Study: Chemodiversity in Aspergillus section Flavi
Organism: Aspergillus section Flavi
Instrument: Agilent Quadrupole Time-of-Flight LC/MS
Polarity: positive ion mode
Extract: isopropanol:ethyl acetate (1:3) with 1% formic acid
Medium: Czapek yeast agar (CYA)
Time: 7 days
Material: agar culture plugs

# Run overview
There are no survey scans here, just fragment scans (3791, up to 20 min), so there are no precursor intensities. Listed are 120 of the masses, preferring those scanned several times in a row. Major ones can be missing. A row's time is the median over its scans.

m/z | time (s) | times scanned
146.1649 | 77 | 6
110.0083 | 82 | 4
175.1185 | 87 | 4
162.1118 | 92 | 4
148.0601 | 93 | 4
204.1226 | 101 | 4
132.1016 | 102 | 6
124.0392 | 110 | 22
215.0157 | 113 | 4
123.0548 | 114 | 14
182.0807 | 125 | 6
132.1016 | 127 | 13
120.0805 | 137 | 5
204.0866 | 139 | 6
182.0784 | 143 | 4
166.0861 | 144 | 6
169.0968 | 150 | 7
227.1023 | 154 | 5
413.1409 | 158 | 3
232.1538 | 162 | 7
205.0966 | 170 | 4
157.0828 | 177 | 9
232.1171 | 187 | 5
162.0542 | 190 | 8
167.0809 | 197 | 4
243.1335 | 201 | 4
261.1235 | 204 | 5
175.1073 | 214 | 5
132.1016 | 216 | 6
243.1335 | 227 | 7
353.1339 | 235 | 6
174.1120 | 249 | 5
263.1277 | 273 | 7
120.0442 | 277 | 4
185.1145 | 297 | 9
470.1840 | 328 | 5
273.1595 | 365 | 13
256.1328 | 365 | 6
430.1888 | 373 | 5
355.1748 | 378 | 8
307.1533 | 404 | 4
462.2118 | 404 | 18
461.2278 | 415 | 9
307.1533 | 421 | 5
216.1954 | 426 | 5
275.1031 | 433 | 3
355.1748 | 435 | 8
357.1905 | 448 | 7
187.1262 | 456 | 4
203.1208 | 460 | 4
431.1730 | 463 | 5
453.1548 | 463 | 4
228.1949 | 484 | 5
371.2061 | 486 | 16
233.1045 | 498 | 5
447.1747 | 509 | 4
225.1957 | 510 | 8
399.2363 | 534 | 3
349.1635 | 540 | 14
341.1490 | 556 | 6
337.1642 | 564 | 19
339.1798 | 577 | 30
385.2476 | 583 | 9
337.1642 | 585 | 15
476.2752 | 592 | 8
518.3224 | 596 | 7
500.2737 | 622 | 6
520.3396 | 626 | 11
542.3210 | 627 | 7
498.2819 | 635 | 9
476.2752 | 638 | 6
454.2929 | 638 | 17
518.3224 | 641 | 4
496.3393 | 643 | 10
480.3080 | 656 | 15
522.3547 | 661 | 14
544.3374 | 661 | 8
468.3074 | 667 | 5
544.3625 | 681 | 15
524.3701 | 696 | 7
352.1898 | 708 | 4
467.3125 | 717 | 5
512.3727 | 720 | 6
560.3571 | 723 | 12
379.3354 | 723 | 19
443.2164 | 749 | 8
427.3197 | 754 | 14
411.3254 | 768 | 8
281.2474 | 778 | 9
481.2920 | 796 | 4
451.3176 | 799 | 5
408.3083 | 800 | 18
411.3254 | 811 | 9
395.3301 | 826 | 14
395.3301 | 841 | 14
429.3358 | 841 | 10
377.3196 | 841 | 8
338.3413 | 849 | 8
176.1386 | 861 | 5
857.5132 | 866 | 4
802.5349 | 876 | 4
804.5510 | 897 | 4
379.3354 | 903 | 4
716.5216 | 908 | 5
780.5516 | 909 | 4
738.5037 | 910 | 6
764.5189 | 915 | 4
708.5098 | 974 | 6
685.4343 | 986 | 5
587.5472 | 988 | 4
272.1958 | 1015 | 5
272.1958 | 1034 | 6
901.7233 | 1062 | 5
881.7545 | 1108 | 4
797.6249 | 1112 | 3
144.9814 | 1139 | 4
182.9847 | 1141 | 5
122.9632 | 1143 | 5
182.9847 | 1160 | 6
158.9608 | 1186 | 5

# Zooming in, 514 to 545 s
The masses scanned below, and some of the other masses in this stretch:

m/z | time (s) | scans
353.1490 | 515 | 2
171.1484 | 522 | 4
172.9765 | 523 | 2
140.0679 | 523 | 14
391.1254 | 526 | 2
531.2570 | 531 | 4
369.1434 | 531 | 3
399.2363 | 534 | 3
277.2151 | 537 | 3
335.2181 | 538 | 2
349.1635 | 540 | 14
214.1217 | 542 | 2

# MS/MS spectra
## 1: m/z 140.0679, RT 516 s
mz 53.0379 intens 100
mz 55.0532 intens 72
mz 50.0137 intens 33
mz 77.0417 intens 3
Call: Likely formula C5H11NO2 ([M+Na]+, ion C5H11NNaO2+). A better scan would help confirm this. Confidence 0.72.
Chance of each structure for C5H11NO2 [M+Na]+: VALINE, CC(C)C(N)C(=O)O 0.26; Amyl nitrite, CC(C)CCON=O 0.03; Isovaline, CCC(C)(N)C(=O)O 0.03; something else 0.68
Annotated peaks: 55.0532 = C4H7+ (CH4NNaO2 lost); 53.0379 = C4H5+

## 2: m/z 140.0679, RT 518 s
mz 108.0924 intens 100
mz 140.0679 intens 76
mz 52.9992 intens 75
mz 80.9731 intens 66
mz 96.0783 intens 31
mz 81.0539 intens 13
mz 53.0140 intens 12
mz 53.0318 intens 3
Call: Tentative composition C5H11NNaO2+. A better scan would help confirm this.

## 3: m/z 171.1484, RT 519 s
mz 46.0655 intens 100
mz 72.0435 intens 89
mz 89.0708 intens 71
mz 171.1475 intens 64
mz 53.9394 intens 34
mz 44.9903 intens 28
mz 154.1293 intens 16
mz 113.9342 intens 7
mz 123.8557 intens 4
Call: [M+H]+ of C9H18N2O, probably 3-Cyclohexyl-1,1-dimethylurea, CN(C)C(=O)NC1CCCCC1. Confidence 0.70. Likely class: Organic carbonic acids and derivatives.
Chance of each structure for C9H18N2O [M+H]+: 3-Cyclohexyl-1,1-dimethylurea, CN(C)C(=O)NC1CCCCC1 0.70; something else 0.30
Annotated peaks: 171.1475 = C9H19N2O+ (precursor); 89.0708 = C3H9N2O+ (C6H10 lost); 72.0435 = C3H6NO+ (C6H13N lost); 46.0655 = C2H8N+ (C7H11NO lost)

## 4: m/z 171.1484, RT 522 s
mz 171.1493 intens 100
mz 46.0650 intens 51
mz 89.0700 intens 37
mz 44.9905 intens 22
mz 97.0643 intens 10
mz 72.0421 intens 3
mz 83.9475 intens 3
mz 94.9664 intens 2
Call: Likely formula C9H18N2O ([M+H]+, ion C9H19N2O+). A better scan would help confirm this. Confidence 0.93.
Chance of each structure for C9H18N2O [M+H]+: 3-Cyclohexyl-1,1-dimethylurea, CN(C)C(=O)NC1CCCCC1 0.32; something else 0.68
Annotated peaks: 171.1493 = C9H19N2O+ (precursor); 97.0643 = C6H9O+ (C3H10N2 lost); 89.0700 = C3H9N2O+ (C6H10 lost); 46.0650 = C2H8N+ (C7H11NO lost)

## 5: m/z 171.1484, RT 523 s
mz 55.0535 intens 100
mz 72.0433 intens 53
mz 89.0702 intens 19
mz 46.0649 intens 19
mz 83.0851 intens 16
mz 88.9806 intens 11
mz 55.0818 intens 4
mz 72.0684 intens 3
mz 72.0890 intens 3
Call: [M+H]+ of C9H18N2O, probably 3-Cyclohexyl-1,1-dimethylurea, CN(C)C(=O)NC1CCCCC1. Confidence 0.72. Likely class: Organic carbonic acids and derivatives.
Chance of each structure for C9H18N2O [M+H]+: 3-Cyclohexyl-1,1-dimethylurea, CN(C)C(=O)NC1CCCCC1 0.72; something else 0.28
Annotated peaks: 89.0702 = C3H9N2O+ (C6H10 lost); 83.0851 = C6H11+ (C3H8N2O lost); 72.0433 = C3H6NO+ (C6H13N lost); 55.0535 = C4H7+ (C5H12N2O lost); 46.0649 = C2H8N+ (C7H11NO lost)

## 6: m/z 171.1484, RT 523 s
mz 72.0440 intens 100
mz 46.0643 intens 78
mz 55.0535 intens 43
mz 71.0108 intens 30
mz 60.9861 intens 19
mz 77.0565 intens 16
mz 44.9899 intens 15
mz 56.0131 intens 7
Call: Likely formula C9H18N2O ([M+H]+, ion C9H19N2O+). Confidence 0.96.
Chance of each structure for C9H18N2O [M+H]+: 3-Cyclohexyl-1,1-dimethylurea, CN(C)C(=O)NC1CCCCC1 0.27; something else 0.73
Annotated peaks: 72.0440 = C3H6NO+ (C6H13N lost); 56.0131 = C2H2NO+ (C7H17N lost); 55.0535 = C4H7+ (C5H12N2O lost); 46.0643 = C2H8N+ (C7H11NO lost)

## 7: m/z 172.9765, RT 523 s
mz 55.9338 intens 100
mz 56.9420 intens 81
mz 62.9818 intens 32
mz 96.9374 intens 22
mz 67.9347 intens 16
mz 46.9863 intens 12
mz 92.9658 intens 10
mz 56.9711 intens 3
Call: Likely inorganic or metal-containing ion. Confidence 0.80.

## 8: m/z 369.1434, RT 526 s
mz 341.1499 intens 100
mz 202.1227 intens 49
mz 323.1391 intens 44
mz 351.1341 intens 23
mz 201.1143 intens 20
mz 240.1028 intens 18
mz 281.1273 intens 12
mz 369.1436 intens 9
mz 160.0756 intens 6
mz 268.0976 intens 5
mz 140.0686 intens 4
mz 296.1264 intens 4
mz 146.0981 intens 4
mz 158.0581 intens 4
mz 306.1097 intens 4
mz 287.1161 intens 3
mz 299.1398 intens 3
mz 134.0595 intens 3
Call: Likely formula C20H20N2O5 ([M+H]+, ion C20H21N2O5+). Confidence 0.92.
Annotated peaks: 369.1436 = C20H21N2O5+ (precursor); 351.1341 = C20H19N2O4+ (H2O lost); 341.1499 = C19H21N2O4+ (CO lost); 323.1391 = C19H19N2O3+ (CH2O2 lost); 281.1273 = C17H17N2O2+ (C3H4O3 lost); 202.1227 = C13H16NO+ (C7H5NO4 lost); 201.1143 = C13H15NO+•; 160.0756 = C10H10NO+

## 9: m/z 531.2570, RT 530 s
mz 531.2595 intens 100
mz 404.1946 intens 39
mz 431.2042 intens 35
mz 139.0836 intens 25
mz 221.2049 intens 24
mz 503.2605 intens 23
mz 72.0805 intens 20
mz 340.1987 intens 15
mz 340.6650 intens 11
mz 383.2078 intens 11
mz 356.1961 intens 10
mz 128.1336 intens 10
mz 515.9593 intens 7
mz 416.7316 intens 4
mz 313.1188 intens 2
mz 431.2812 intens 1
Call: Mass differences fit CO to 503.2605. Low-mass fragments fit 72.0805 C4H10N+.

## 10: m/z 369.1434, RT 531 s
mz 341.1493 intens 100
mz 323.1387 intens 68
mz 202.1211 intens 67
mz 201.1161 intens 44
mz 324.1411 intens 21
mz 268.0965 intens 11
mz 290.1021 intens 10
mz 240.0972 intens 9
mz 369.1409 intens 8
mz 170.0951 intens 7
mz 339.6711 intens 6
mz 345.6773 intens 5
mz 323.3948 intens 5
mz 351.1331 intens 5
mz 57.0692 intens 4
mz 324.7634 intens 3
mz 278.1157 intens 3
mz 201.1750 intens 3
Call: Likely formula C20H20N2O5 ([M+H]+, ion C20H21N2O5+). Confidence 0.90.
Annotated peaks: 369.1409 = C20H21N2O5+ (precursor); 351.1331 = C20H19N2O4+ (H2O lost); 341.1493 = C19H21N2O4+ (CO lost); 323.1387 = C19H19N2O3+ (CH2O2 lost); 290.1021 = C15H16NO5+ (C5H5N lost); 268.0965 = C16H14NO3+ (C4H7NO2 lost); 202.1211 = C13H16NO+ (C7H5NO4 lost); 170.0951 = C12H12N+ (C8H9NO5 lost); 57.0692 = C4H9+

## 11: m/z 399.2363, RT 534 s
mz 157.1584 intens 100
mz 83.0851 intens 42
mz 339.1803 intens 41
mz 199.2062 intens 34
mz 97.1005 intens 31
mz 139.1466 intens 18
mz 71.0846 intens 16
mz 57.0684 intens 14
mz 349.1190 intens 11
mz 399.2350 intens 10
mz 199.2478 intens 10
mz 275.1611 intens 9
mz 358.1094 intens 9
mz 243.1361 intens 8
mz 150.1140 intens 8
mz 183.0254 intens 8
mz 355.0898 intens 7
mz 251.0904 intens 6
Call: Tentative composition C21H35O7+. Confidence 0.55.
Chance of each structure for C21H34O7 [M+H]+: CC(=CC(=O)OCC(O)C1OC(=O)C(O)=C1O)CCCC(C)CCCC(C)C 0.07; CC(=CC(=O)OC1=C(O)C(=O)OC1C(O)CO)CCCC(C)CCCC(C)C 0.03; CC(=CC(=O)OC1=C(O)C(C(O)CO)OC1=O)CCCC(C)CCCC(C)C 0.03; something else 0.87
Annotated peaks: 399.2350 = C21H35O7+ (precursor); 339.1803 = C18H27O6+ (C3H8O lost); 157.1584 = C10H21O+; 97.1005 = C7H13+; 83.0851 = C6H11+; 71.0846 = C5H11+

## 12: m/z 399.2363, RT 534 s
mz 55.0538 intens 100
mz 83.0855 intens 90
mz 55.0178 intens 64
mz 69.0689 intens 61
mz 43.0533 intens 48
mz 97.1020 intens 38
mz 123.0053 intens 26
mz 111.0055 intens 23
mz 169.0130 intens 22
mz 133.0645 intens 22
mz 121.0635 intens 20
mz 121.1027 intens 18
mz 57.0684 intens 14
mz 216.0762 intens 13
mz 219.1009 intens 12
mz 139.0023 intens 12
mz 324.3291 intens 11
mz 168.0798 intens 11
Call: Tentative composition C21H35O7+. Confidence 0.78.
Annotated peaks: 219.1009 = C13H15O3+; 169.0130 = C7H5O5+; 133.0645 = C9H9O+; 121.0635 = C8H9O+; 83.0855 = C6H11+; 69.0689 = C5H9+; 55.0538 = C4H7+; 55.0178 = C3H3O+; 43.0533 = C3H7+

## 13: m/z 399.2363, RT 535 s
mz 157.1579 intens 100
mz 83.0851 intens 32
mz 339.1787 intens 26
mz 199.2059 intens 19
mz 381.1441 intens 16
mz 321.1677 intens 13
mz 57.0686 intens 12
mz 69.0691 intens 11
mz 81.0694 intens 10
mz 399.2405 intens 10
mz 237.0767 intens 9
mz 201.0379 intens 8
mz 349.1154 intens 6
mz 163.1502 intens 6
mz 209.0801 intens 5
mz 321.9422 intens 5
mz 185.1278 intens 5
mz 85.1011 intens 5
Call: Tentative composition C21H35O7+. Confidence 0.53.
Annotated peaks: 399.2405 = C21H35O7+ (precursor); 339.1787 = C18H27O6+ (C3H8O lost); 321.1677 = C18H25O5+; 209.0801 = C11H13O4+ (C10H22O3 lost); 201.0379 = C8H9O6+ (C13H26O lost); 199.2059 = C13H27O+; 157.1579 = C10H21O+; 85.1011 = C6H13+; 83.0851 = C6H11+; 81.0694 = C6H9+; 69.0691 = C5H9+

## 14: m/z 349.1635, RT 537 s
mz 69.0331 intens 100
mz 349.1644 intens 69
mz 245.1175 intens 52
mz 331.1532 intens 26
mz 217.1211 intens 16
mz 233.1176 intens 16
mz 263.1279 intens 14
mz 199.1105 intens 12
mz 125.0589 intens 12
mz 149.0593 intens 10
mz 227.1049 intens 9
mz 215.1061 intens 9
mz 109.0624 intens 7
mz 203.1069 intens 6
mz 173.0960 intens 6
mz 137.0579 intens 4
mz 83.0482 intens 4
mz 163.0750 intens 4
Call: Likely formula C19H24O6 ([M+H]+, ion C19H25O6+). Confidence 0.82. Likely class: Prenol lipids.
Chance of each structure for C19H24O6 [M+H]+: Trichothecinol A, CC=CC(=O)OC1C(O)C2OC3C=C(C)C(=O)CC3(C)C1(C)C21CO1 0.14; CC=CC(=O)OC1C2OC3C=C(C)C(=O)CC3(C)C(C)(C1O)C21CO1 0.05; something else 0.81
Annotated peaks: 349.1644 = C19H25O6+ (precursor); 331.1532 = C19H23O5+ (H2O lost); 263.1279 = C15H19O4+ (C4H6O2 lost); 245.1175 = C15H17O3+ (C4H8O3 lost); 217.1211 = C14H17O2+ (C5H8O4 lost); 215.1061 = C14H15O2+ (C5H10O4 lost); 203.1069 = C13H15O2+ (C6H10O4 lost); 199.1105 = C14H15O+ (C5H10O5 lost); 173.0960 = C12H13O+ (C7H12O5 lost); 163.0750 = C10H11O2+ (C9H14O4 lost); 149.0593 = C9H9O2+; 125.0589 = C7H9O2+; 83.0482 = C5H7O+; 69.0331 = C4H5O+

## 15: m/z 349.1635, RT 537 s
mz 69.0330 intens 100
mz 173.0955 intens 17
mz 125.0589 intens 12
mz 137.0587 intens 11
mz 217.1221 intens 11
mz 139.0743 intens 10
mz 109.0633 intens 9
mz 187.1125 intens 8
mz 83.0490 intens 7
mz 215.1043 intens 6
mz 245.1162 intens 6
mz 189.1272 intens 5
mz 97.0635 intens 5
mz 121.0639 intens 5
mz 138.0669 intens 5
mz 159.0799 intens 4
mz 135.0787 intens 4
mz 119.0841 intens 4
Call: Likely formula C19H24O6 ([M+H]+, ion C19H25O6+). Confidence 0.95.
Chance of each structure for C19H24O6 [M+H]+: Trichothecinol A, CC=CC(=O)OC1C(O)C2OC3C=C(C)C(=O)CC3(C)C1(C)C21CO1 0.30; CC=CC(=O)OC1C2OC3C=C(C)C(=O)CC3(C)C(C)(C1O)C21CO1 0.04; Trichothecrotocin K, CC=CC(=O)OC1CC2OC3C=C(C)C(=O)C4OCC2(O)C1(C)C34C 0.03; something else 0.63
Annotated peaks: 245.1162 = C15H17O3+ (C4H8O3 lost); 217.1221 = C14H17O2+ (C5H8O4 lost); 189.1272 = C13H17O+ (C6H8O5 lost); 173.0955 = C12H13O+ (C7H12O5 lost); 159.0799 = C11H11O+ (C8H14O5 lost); 139.0743 = C8H11O2+; 137.0587 = C8H9O2+; 125.0589 = C7H9O2+; 121.0639 = C8H9O+; 83.0490 = C5H7O+; 69.0330 = C4H5O+

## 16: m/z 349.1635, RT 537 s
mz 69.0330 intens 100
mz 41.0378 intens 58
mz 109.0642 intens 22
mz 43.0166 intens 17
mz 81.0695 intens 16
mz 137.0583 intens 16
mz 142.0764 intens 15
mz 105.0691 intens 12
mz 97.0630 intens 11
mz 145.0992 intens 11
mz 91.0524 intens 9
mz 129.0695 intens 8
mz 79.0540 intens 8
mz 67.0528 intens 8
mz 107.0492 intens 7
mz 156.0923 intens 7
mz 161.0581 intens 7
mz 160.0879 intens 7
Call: Likely formula C19H24O6 ([M+H]+, ion C19H25O6+). Confidence 0.77.
Chance of each structure for C19H24O6 [M+H]+: Radiatin, C=C(C)C(=O)OC1C2C(C)C(=O)OC2C(O)C(C)C2C=CC(=O)C21C 0.05; Trichothecinol A, CC=CC(=O)OC1C(O)C2OC3C=C(C)C(=O)CC3(C)C1(C)C21CO1 0.04; CC=CC(=O)OC1C2OC3C=C(C)C(=O)CC3(C)C(C)(C1O)C21CO1 0.04; something else 0.87
Annotated peaks: 142.0764 = C11H10+•; 129.0695 = C10H9+; 109.0642 = C7H9O+; 107.0492 = C7H7O+; 105.0691 = C8H9+; 81.0695 = C6H9+; 79.0540 = C6H7+; 69.0330 = C4H5O+; 41.0378 = C3H5+

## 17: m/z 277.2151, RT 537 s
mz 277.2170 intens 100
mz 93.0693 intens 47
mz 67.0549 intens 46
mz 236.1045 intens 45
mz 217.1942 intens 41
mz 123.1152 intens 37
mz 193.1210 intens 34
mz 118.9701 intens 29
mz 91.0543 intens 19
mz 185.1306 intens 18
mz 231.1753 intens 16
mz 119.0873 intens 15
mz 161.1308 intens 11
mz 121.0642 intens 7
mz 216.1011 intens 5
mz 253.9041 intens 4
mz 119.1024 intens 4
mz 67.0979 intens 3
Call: Likely formula C18H28O2 ([M+H]+, ion C18H29O2+). Confidence 0.78.
Annotated peaks: 277.2170 = C18H29O2+ (precursor); 217.1942 = C16H25+ (C2H4O2 lost); 193.1210 = C12H17O2+ (C6H12 lost); 121.0642 = C8H9O+ (C10H20O lost); 93.0693 = C7H9+ (C11H20O2 lost); 91.0543 = C7H7+ (C11H22O2 lost); 67.0549 = C5H7+

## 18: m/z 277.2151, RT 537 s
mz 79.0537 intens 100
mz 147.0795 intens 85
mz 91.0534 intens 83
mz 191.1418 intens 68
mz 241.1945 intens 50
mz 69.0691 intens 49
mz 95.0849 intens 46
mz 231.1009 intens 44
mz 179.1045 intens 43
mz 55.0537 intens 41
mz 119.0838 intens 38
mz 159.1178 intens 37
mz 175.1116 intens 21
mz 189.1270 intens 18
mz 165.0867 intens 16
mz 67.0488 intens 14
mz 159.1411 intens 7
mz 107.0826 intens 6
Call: Composition C18H29O2+; not identified further. Confidence 0.97.
Chance of each structure for C18H28O2 [M+H]+: 19 norandrosterone, CC12CCC3C4CCC(O)CC4CCC3C1CCC2=O 0.07; Plakolide A, C=C1CC(C)(C=CC=CCCCCCCCC)OC1=O 0.06; something else 0.87
Annotated peaks: 241.1945 = C18H25+ (2 H2O lost); 191.1418 = C13H19O+ (C5H10O lost); 189.1270 = C13H17O+ (C5H12O lost); 175.1116 = C12H15O+ (C6H14O lost); 147.0795 = C10H11O+ (C8H18O lost); 95.0849 = C7H11+ (C11H18O2 lost); 91.0534 = C7H7+ (C11H22O2 lost); 79.0537 = C6H7+ (C12H22O2 lost); 69.0691 = C5H9+; 55.0537 = C4H7+

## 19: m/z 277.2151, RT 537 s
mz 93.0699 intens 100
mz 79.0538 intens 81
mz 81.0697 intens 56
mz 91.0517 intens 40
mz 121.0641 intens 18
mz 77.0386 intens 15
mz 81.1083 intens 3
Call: Tentatively Bolandiol, CC12CCC3C4CCC(O)C=C4CCC3C1CCC2O (C18H28O2, [M+H]+). Confidence 0.51.
Chance of each structure for C18H28O2 [M+H]+: Bolandiol, CC12CCC3C4CCC(O)C=C4CCC3C1CCC2O 0.51; something else 0.49
Annotated peaks: 121.0641 = C8H9O+ (C10H20O lost); 93.0699 = C7H9+ (C11H20O2 lost); 81.0697 = C6H9+ (C12H20O2 lost); 79.0538 = C6H7+ (C12H22O2 lost); 77.0386 = C6H5+

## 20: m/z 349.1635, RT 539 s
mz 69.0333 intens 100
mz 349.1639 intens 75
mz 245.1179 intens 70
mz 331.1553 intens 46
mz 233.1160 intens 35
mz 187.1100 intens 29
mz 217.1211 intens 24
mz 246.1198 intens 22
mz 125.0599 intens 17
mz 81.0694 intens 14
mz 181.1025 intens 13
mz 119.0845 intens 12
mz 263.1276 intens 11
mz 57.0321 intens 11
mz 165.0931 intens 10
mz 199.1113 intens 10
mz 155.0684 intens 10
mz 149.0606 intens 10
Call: Likely formula C19H24O6 ([M+H]+, ion C19H25O6+). Confidence 0.81. Likely class: Prenol lipids.
Chance of each structure for C19H24O6 [M+H]+: Trichothecinol A, CC=CC(=O)OC1C(O)C2OC3C=C(C)C(=O)CC3(C)C1(C)C21CO1 0.14; CC=CC(=O)OC1C2OC3C=C(C)C(=O)CC3(C)C(C)(C1O)C21CO1 0.05; something else 0.81
Annotated peaks: 349.1639 = C19H25O6+ (precursor); 263.1276 = C15H19O4+ (C4H6O2 lost); 233.1160 = C14H17O3+ (C5H8O3 lost); 217.1211 = C14H17O2+ (C5H8O4 lost); 199.1113 = C14H15O+ (C5H10O5 lost); 125.0599 = C7H9O2+; 119.0845 = C9H11+; 81.0694 = C6H9+; 69.0333 = C4H5O+

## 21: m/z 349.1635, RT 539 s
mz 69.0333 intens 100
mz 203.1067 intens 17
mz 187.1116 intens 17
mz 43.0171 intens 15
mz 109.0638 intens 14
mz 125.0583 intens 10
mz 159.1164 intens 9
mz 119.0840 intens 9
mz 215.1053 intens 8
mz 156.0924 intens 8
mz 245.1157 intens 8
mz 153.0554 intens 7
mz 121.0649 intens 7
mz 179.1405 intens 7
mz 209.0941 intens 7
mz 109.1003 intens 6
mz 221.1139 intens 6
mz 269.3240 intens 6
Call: Likely formula C19H24O6 ([M+H]+, ion C19H25O6+). Confidence 0.92.
Chance of each structure for C19H24O6 [M+H]+: Trichothecinol A, CC=CC(=O)OC1C(O)C2OC3C=C(C)C(=O)CC3(C)C1(C)C21CO1 0.23; Trichothecrotocin K, CC=CC(=O)OC1CC2OC3C=C(C)C(=O)C4OCC2(O)C1(C)C34C 0.08; CC=CC(=O)OC1C2OC3C=C(C)C(=O)CC3(C)C(C)(C1O)C21CO1 0.04; something else 0.65
Annotated peaks: 245.1157 = C15H17O3+ (C4H8O3 lost); 215.1053 = C14H15O2+ (C5H10O4 lost); 203.1067 = C13H15O2+ (C6H10O4 lost); 187.1116 = C13H15O+ (C6H10O5 lost); 159.1164 = C12H15+ (C7H10O6 lost); 121.0649 = C8H9O+; 109.1003 = C8H13+; 109.0638 = C7H9O+; 69.0333 = C4H5O+; 43.0171 = C2H3O+

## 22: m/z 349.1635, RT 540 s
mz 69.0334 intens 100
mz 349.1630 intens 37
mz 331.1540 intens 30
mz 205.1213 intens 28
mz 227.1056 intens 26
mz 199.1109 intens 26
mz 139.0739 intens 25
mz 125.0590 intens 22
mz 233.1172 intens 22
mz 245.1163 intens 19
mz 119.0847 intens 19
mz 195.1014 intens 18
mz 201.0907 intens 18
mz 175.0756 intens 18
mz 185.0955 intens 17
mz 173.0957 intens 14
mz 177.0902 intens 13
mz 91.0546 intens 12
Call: Likely formula C19H24O6 ([M+H]+, ion C19H25O6+). Confidence 0.82.
Annotated peaks: 349.1630 = C19H25O6+ (precursor); 331.1540 = C19H23O5+ (H2O lost); 245.1163 = C15H17O3+ (C4H8O3 lost); 233.1172 = C14H17O3+ (C5H8O3 lost); 227.1056 = C15H15O2+ (C4H10O4 lost); 205.1213 = C13H17O2+ (C6H8O4 lost); 201.0907 = C13H13O2+ (C6H12O4 lost); 199.1109 = C14H15O+ (C5H10O5 lost); 195.1014 = C11H15O3+ (C8H10O3 lost); 185.0955 = C13H13O+ (C6H12O5 lost); 177.0902 = C11H13O2+ (C8H12O4 lost); 175.0756 = C11H11O2+ (C8H14O4 lost); 173.0957 = C12H13O+ (C7H12O5 lost); 125.0590 = C7H9O2+; 119.0847 = C9H11+; 91.0546 = C7H7+; 69.0334 = C4H5O+

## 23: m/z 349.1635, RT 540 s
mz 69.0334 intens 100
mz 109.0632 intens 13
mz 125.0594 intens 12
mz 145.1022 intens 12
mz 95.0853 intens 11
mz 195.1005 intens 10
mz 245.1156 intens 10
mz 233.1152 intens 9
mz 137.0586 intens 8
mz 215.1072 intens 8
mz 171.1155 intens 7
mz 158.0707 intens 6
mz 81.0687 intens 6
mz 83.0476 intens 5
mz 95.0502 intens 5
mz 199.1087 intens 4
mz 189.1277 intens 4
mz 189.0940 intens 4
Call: Likely formula C19H24O6 ([M+H]+, ion C19H25O6+). Confidence 0.71.
Chance of each structure for C19H24O6 [M+H]+: Radiatin, C=C(C)C(=O)OC1C2C(C)C(=O)OC2C(O)C(C)C2C=CC(=O)C21C 0.10; CC=CC(=O)OC1C2OC3C=C(C)C(=O)CC3(C)C(C)(C1O)C21CO1 0.04; Trichothecinol A, CC=CC(=O)OC1C(O)C2OC3C=C(C)C(=O)CC3(C)C1(C)C21CO1 0.03; something else 0.83
Annotated peaks: 245.1156 = C15H17O3+ (C4H8O3 lost); 195.1005 = C11H15O3+ (C8H10O3 lost); 189.1277 = C13H17O+ (C6H8O5 lost); 171.1155 = C13H15+ (C6H10O6 lost); 137.0586 = C8H9O2+; 125.0594 = C7H9O2+; 95.0853 = C7H11+; 81.0687 = C6H9+; 69.0334 = C4H5O+

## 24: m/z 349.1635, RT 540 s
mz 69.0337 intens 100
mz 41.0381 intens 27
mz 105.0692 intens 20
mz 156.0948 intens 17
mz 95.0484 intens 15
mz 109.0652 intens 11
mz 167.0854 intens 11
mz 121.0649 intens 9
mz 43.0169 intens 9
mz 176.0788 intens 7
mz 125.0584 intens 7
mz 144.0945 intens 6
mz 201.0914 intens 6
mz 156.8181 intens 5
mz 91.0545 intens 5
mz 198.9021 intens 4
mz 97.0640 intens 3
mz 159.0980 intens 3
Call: Composition C19H25O6+; not identified further. Confidence 0.91.
Chance of each structure for C19H24O6 [M+H]+: Radiatin, C=C(C)C(=O)OC1C2C(C)C(=O)OC2C(O)C(C)C2C=CC(=O)C21C 0.07; Trichothecinol A, CC=CC(=O)OC1C(O)C2OC3C=C(C)C(=O)CC3(C)C1(C)C21CO1 0.06; CC=CC(=O)OC1C2OC3C=C(C)C(=O)CC3(C)C(C)(C1O)C21CO1 0.04; something else 0.83
Annotated peaks: 201.0914 = C13H13O2+ (C6H12O4 lost); 167.0854 = C13H11+ (C6H14O6 lost); 125.0584 = C7H9O2+; 121.0649 = C8H9O+; 109.0652 = C7H9O+; 105.0692 = C8H9+; 95.0484 = C6H7O+; 91.0545 = C7H7+; 69.0337 = C4H5O+; 43.0169 = C2H3O+; 41.0381 = C3H5+

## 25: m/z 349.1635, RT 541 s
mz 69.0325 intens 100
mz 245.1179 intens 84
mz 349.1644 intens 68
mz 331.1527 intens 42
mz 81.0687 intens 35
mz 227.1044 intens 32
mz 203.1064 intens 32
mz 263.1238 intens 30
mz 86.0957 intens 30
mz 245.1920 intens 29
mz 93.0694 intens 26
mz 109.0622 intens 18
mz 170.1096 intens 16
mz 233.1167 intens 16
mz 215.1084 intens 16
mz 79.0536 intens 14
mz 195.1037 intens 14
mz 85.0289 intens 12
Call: Mass differences fit H2O to 331.1527, C6H10O4 to 203.1064. Low-mass fragments fit 93.0694 C7H9+, 86.0957 C5H12N+, 79.0536 C6H7+.

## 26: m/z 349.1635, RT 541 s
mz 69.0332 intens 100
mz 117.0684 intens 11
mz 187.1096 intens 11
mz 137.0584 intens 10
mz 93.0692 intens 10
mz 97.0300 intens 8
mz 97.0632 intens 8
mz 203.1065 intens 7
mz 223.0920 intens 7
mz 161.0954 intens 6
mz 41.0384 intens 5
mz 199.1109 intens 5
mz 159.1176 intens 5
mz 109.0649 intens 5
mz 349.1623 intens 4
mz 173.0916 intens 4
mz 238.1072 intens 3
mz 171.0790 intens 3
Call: Likely formula C19H24O6 ([M+H]+, ion C19H25O6+). Confidence 0.77.
Annotated peaks: 349.1623 = C19H25O6+ (precursor); 203.1065 = C13H15O2+ (C6H10O4 lost); 199.1109 = C14H15O+ (C5H10O5 lost); 161.0954 = C11H13O+ (C8H12O5 lost); 137.0584 = C8H9O2+; 109.0649 = C7H9O+; 93.0692 = C7H9+; 69.0332 = C4H5O+; 41.0384 = C3H5+

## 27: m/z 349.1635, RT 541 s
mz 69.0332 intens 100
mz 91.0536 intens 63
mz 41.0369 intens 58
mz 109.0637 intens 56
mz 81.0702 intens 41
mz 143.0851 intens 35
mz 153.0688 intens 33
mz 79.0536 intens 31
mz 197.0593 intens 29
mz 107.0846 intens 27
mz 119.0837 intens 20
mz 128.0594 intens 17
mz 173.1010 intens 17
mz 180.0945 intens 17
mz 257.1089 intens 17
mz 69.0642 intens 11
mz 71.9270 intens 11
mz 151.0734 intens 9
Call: Composition C19H25O6+; not identified further. Confidence 0.96.
Chance of each structure for C19H24O6 [M+H]+: Radiatin, C=C(C)C(=O)OC1C2C(C)C(=O)OC2C(O)C(C)C2C=CC(=O)C21C 0.05; Trichothecrotocin K, CC=CC(=O)OC1CC2OC3C=C(C)C(=O)C4OCC2(O)C1(C)C34C 0.05; CC=CC(=O)OC1C2OC3C=C(C)C(=O)CC3(C)C(C)(C1O)C21CO1 0.04; something else 0.86
Annotated peaks: 153.0688 = C12H9+ (C7H16O6 lost); 143.0851 = C11H11+; 109.0637 = C7H9O+; 107.0846 = C8H11+; 91.0536 = C7H7+; 81.0702 = C6H9+; 79.0536 = C6H7+; 69.0332 = C4H5O+

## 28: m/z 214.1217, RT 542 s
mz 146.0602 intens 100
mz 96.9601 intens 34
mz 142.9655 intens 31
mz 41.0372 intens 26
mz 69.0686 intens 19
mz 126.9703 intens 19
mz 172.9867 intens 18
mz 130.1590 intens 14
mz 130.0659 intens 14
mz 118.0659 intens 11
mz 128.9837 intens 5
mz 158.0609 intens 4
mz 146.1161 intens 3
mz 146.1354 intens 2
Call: Composition C14H16NO+; not identified further. A better scan would help confirm this.

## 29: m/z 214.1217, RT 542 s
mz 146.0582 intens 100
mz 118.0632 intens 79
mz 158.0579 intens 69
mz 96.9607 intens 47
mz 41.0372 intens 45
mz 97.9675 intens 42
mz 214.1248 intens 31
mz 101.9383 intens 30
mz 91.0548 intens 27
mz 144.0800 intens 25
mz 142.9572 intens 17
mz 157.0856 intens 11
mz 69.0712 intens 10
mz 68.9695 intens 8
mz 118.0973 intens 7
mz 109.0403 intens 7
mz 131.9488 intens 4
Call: Composition C14H16NO+; not identified further. A better scan would help confirm this. Some main peaks are unassigned, so the spectrum may be mixed.

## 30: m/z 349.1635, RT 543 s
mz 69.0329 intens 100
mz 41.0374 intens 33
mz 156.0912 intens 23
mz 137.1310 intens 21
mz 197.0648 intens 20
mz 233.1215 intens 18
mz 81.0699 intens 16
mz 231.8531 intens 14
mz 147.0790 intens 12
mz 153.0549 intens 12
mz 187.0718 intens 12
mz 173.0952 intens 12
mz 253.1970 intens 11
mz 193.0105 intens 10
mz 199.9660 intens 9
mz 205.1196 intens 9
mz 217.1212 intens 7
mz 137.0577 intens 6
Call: Tentative composition C19H25O6+.

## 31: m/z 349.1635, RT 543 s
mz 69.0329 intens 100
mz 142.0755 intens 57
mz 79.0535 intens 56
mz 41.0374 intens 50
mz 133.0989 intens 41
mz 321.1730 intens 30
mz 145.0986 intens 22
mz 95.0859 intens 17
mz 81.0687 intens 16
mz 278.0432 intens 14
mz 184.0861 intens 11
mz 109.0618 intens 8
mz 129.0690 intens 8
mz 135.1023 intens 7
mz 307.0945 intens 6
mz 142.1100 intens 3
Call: Tentative composition C19H25O6+.

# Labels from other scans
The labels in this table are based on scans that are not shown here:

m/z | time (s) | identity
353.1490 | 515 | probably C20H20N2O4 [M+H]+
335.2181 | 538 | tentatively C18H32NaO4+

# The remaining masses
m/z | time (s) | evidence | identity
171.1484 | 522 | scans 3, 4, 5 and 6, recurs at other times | likely 3-Cyclohexyl-1,1-dimethylurea, C9H18N2O [M+H]+ (perhaps background, or a peak's tail)
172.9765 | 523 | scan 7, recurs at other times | probably an inorganic or metal-containing ion (perhaps background, or a peak's tail)
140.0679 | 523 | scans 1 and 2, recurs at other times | probably C5H11NO2 [M+Na]+ (perhaps background, or a peak's tail)
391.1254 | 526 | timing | probably [M+Na]+ of the molecule that gives 369.1434 (C20H20N2O5)
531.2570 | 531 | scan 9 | unknown
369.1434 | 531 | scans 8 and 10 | probably C20H20N2O5 [M+H]+
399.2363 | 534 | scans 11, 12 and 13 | tentatively C21H35O7+
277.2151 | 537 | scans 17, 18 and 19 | tentatively Bolandiol, C18H28O2 [M+H]+
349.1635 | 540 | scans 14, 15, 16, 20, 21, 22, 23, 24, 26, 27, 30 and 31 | probably C19H24O6 [M+H]+
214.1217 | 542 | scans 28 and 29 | probably C14H16NO+

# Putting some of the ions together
- At 531 s, 2 masses probably come from one molecule, C20H20N2O5: 369.1434 [M+H]+ and 391.1254 [M+Na]+.